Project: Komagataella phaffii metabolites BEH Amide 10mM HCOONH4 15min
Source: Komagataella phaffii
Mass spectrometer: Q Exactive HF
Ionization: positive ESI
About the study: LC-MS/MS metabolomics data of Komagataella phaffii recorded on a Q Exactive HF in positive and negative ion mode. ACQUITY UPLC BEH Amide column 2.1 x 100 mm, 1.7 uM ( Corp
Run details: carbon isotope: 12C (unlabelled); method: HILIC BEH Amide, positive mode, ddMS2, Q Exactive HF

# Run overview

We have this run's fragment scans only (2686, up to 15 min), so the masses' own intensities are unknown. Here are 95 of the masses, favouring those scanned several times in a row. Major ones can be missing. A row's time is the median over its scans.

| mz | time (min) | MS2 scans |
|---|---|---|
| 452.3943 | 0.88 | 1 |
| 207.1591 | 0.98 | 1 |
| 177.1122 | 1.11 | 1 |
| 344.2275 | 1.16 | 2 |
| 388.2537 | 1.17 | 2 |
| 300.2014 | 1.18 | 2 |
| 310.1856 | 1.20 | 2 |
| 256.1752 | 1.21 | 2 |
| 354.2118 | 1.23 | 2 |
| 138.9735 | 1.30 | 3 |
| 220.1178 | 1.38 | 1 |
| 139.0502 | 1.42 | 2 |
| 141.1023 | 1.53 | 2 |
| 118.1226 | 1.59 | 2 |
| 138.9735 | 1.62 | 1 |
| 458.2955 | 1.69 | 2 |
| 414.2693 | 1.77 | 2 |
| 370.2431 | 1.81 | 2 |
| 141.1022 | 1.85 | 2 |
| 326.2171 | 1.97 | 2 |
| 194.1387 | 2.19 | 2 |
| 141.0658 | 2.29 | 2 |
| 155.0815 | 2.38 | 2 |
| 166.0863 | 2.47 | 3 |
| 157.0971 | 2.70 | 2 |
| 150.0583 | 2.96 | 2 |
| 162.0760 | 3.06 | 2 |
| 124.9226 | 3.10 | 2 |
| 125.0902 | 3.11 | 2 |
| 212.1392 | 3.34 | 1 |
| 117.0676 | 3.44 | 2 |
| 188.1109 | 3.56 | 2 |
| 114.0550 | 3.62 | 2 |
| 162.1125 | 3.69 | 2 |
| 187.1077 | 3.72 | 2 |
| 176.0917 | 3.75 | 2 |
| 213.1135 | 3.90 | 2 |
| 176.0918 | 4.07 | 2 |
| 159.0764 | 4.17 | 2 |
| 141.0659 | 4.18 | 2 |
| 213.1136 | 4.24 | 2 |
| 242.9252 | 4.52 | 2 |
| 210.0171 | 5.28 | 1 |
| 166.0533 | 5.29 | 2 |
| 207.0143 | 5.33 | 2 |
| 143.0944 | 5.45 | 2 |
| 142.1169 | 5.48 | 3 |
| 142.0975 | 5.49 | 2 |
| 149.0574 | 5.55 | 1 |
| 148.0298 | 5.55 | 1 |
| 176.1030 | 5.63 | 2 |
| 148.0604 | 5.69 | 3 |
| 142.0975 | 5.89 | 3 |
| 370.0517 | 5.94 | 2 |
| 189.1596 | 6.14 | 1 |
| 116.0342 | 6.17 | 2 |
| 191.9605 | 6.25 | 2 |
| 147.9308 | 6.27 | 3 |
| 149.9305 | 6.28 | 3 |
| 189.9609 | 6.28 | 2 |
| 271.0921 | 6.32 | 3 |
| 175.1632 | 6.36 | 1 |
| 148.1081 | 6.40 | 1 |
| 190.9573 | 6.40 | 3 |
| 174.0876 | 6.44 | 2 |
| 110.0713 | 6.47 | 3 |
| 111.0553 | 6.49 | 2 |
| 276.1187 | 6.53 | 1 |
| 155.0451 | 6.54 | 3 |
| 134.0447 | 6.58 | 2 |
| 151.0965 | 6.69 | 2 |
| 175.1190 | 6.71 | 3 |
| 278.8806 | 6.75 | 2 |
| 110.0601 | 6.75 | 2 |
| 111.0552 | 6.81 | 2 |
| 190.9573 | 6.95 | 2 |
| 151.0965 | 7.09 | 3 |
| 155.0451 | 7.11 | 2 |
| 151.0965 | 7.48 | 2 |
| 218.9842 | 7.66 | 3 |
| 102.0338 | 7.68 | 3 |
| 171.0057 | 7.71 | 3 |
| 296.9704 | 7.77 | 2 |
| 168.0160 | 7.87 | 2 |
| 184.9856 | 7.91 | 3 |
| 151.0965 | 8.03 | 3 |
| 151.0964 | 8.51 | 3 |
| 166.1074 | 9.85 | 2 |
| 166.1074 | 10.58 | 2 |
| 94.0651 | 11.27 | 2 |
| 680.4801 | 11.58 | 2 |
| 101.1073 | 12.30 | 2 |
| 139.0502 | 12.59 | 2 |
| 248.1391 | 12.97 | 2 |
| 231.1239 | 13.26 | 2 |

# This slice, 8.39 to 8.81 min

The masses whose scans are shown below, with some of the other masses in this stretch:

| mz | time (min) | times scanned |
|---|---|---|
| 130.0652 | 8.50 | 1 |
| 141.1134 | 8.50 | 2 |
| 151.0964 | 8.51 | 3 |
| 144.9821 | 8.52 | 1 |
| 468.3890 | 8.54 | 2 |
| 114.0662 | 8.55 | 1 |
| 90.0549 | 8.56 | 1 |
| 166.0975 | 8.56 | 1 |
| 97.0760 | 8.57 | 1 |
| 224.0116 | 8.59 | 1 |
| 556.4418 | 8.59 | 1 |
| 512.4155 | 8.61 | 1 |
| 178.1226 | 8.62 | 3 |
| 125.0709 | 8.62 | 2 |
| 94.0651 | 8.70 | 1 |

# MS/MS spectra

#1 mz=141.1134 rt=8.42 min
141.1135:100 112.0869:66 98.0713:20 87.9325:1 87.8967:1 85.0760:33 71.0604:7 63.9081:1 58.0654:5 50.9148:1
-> C6H12N4, seen as [M+H]+. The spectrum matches Methenamine, C1N2CN3CN1CN(C2)C3 (MSI level 2).
Peak assignments:
- 141.1135 = C6H13N4+ (precursor)
- 112.0869 = C5H10N3+ (CH3N lost)
- 98.0713 = C4H8N3+ (C2H5N lost)
- 85.0760 = C4H9N2+ (C2H4N2 lost)
- 71.0604 = C3H7N2+ (C3H6N2 lost)
- 58.0654 = C3H8N+ (C3H5N3 lost)

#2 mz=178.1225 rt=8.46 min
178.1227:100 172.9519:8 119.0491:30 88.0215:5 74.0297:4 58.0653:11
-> C11H16NO+; most likely C11H15NO as [M+H]+. No structure assigned. Confidence 0.94.
Peak assignments:
- 178.1227 = C11H16NO+ (precursor)
- 119.0491 = C8H7O+ (C3H9N lost)
- 58.0653 = C3H8N+

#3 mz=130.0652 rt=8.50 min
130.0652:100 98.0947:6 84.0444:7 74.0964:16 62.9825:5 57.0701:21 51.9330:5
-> Best ion formula, uncertain: C9H8N+.

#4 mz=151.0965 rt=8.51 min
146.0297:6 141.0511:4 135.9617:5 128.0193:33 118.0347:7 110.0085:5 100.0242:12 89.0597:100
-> [M+H]+ of C6H14O4; a weak lead is Triethylene glycol, OCCOCCOCCO or something close to it. Confidence 0.52.
Chance of each structure for C6H14O4 [M+H]+:
- Triethylene glycol, OCCOCCOCCO, p=46%
- none of these, p=54%
Peak assignments:
- 89.0597 = C4H9O2+ (C2H6O2 lost)

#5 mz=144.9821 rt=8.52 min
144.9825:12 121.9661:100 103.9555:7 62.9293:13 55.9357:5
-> Likely inorganic or metal-containing ion. Confidence 0.80.

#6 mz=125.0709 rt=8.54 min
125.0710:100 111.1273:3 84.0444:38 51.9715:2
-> The ion is C6H9N2O+. Confidence 0.98.
Peak assignments:
- 125.0710 = C6H9N2O+ (precursor)
- 84.0444 = C4H6NO+ (C2H3N lost)

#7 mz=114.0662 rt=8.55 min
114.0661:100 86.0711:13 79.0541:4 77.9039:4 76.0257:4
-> C4H8N3O+; most likely C4H7N3O as [M+H]+. No structure assigned. Confidence 0.98.
Chance of each structure for C4H7N3O [M+H]+:
- Creatinine, CN1CC(=O)NC1=N, p=30%
- none of these, p=70%
Peak assignments:
- 114.0661 = C4H8N3O+ (precursor)
- 86.0711 = C3H8N3+ (CO lost)

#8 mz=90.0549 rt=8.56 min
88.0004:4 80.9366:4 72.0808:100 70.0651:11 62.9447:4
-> The ion is C3H8NO2+. Much of the strong signal is not assigned to this ion.

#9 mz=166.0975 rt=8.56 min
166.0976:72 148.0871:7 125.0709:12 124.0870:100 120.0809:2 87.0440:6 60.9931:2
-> The ion is C8H12N3O+. Confidence 1.00.
Peak assignments:
- 166.0976 = C8H12N3O+ (precursor)
- 148.0871 = C8H10N3+ (H2O lost)
- 125.0709 = C6H9N2O+ (C2H3N lost)
- 124.0870 = C6H10N3+ (C2H2O lost)

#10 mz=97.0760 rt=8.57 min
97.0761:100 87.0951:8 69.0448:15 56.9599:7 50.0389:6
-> C5H9N2+; most likely C5H8N2 as [M+H]+. No structure assigned.

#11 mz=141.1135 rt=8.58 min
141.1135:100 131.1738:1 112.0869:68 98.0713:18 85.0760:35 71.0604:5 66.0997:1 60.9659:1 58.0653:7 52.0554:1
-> Neutral formula C6H12N4 ([M+H]+); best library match Methenamine, SMILES C1N2CN3CN1CN(C2)C3. Regioisomers cannot be ruled out by MS2.
Peak assignments:
- 141.1135 = C6H13N4+ (precursor)
- 112.0869 = C5H10N3+ (CH3N lost)
- 98.0713 = C4H8N3+ (C2H5N lost)
- 85.0760 = C4H9N2+ (C2H4N2 lost)
- 71.0604 = C3H7N2+ (C3H6N2 lost)
- 58.0653 = C3H8N+ (C3H5N3 lost)

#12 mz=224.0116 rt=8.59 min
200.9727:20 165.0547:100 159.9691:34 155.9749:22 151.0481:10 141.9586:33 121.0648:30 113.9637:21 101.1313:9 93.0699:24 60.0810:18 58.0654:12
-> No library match. No confident formula.

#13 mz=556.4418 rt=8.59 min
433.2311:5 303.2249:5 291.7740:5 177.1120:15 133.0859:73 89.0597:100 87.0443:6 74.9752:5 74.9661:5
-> [M+NH4]+ of C28H58O9; a weak lead is Octaethylene glycol monododecyl ether, CCCCCCCCCCCCOCCOCCOCCOCCOCCOCCOCCOCCO or something close to it. Confidence 0.52.
Chance of each structure for C28H58O9 [M+NH4]+:
- Octaethylene glycol monododecyl ether, CCCCCCCCCCCCOCCOCCOCCOCCOCCOCCOCCOCCO, p=41%
- none of these, p=59%
Peak assignments:
- 177.1120 = C8H17O4+
- 133.0859 = C6H13O3+
- 89.0597 = C4H9O2+
- 87.0443 = C4H7O2+

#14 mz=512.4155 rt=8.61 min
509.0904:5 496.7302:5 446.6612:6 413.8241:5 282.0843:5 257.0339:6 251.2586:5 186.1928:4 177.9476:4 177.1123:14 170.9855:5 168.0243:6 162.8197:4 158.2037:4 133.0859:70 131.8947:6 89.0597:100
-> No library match. No confident formula. Small ions: 133.0859 C6H13O3+, 89.0597 C4H9O2+. Possible markers: 133.0859 (polyethylene glycol unit), 89.0597 (polyethylene glycol unit).

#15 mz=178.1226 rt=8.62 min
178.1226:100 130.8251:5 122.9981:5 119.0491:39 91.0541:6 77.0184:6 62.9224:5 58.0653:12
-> The ion is C11H16NO+. Confidence 1.00.
Chance of each structure for C11H16NO [M]+:
- (3-formylphenyl)methyl-trimethylazanium, C[N+](C)(C)Cc1cccc(C=O)c1, p=17%
- (2-formylphenyl)methyl-trimethylazanium, C[N+](C)(C)Cc1ccccc1C=O, p=17%
- trimethyl(phenacyl)azanium, C[N+](C)(C)CC(=O)c1ccccc1, p=16%
- (4-formylphenyl)methyl-trimethylazanium, C[N+](C)(C)Cc1ccc(C=O)cc1, p=4%
- none of these, p=46%
Peak assignments:
- 178.1226 = C11H16NO+ (precursor)
- 119.0491 = C8H7O+ (C3H9N lost)
- 91.0541 = C7H7+ (C4H9NO lost)
- 58.0653 = C3H8N+

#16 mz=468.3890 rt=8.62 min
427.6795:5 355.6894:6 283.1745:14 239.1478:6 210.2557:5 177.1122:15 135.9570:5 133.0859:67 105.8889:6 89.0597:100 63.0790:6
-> C24H54NO7+; most likely C24H50O7 as [M+NH4]+. No structure assigned. Confidence 0.88.
Chance of each structure for C24H50O7 [M+NH4]+:
- Hexaethylene glycol monododecyl ether, CCCCCCCCCCCCOCCOCCOCCOCCOCCOCCO, p=9%
- CCCCCCCCCCC(C)OCCOCCOCCOCCOCCOCCO (in silico), p=5%
- CCCCCCCC(CCCC)OCCOCCOCCOCCOCCOCCO, p=4%
- none of these, p=82%
Peak assignments:
- 283.1745 = C12H27O7+

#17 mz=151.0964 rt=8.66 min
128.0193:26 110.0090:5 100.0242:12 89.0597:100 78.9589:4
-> C6H15O4+; most likely C6H14O4 as [M+H]+. No structure assigned. Confidence 0.96.
Chance of each structure for C6H14O4 [M+H]+:
- Triethylene glycol, OCCOCCOCCO, p=41%
- none of these, p=59%
Peak assignments:
- 89.0597 = C4H9O2+ (C2H6O2 lost)

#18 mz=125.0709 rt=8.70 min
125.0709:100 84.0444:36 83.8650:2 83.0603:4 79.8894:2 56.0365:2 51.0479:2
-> The ion is C6H9N2O+. Confidence 0.97.
Peak assignments:
- 125.0709 = C6H9N2O+ (precursor)
- 84.0444 = C4H6NO+ (C2H3N lost)
- 83.0603 = C4H7N2+ (C2H2O lost)

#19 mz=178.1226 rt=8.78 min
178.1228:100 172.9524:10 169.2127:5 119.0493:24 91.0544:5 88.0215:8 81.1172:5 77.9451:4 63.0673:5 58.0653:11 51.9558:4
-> The ion is C11H16NO+. This scan alone may not settle the call.

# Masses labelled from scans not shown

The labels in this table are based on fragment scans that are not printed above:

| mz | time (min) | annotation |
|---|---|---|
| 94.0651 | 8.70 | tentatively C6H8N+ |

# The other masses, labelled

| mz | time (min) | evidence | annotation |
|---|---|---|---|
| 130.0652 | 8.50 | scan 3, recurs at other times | tentatively C9H8N+ (perhaps background, or a peak's tail) |
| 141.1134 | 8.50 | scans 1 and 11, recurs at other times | putatively Methenamine, C6H12N4 [M+H]+, usually a lab contaminant (perhaps background, or a peak's tail) |
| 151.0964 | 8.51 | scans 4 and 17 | tentatively Triethylene glycol or an isomer, C6H14O4 [M+H]+, usually a lab contaminant |
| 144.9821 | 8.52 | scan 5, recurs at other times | probably an inorganic or metal-containing ion (perhaps background, or a peak's tail) |
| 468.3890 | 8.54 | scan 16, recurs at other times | probably C24H50O7 [M+NH4]+ (perhaps background, or a peak's tail) |
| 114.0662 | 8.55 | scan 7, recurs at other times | probably C4H7N3O [M+H]+ (perhaps background, or a peak's tail) |
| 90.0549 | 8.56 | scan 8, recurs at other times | probably C3H8NO2+ (the spectrum may be mixed) (perhaps background, or a peak's tail) |
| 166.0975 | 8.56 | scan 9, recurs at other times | C8H12N3O+ (perhaps background, or a peak's tail) |
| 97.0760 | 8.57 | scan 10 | probably C5H8N2 [M+H]+ |
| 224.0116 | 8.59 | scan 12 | no label |
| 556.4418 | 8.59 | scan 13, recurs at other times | tentatively Octaethylene glycol monododecyl ether or an isomer, C28H58O9 [M+NH4]+, usually a lab contaminant (perhaps background, or a peak's tail) |
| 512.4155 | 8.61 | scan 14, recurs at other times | no label (perhaps background, or a peak's tail) |
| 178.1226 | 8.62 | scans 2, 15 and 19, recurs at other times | probably C11H15NO [M+H]+ (perhaps background, or a peak's tail) |
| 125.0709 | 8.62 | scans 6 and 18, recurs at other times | C6H9N2O+ (perhaps background, or a peak's tail) |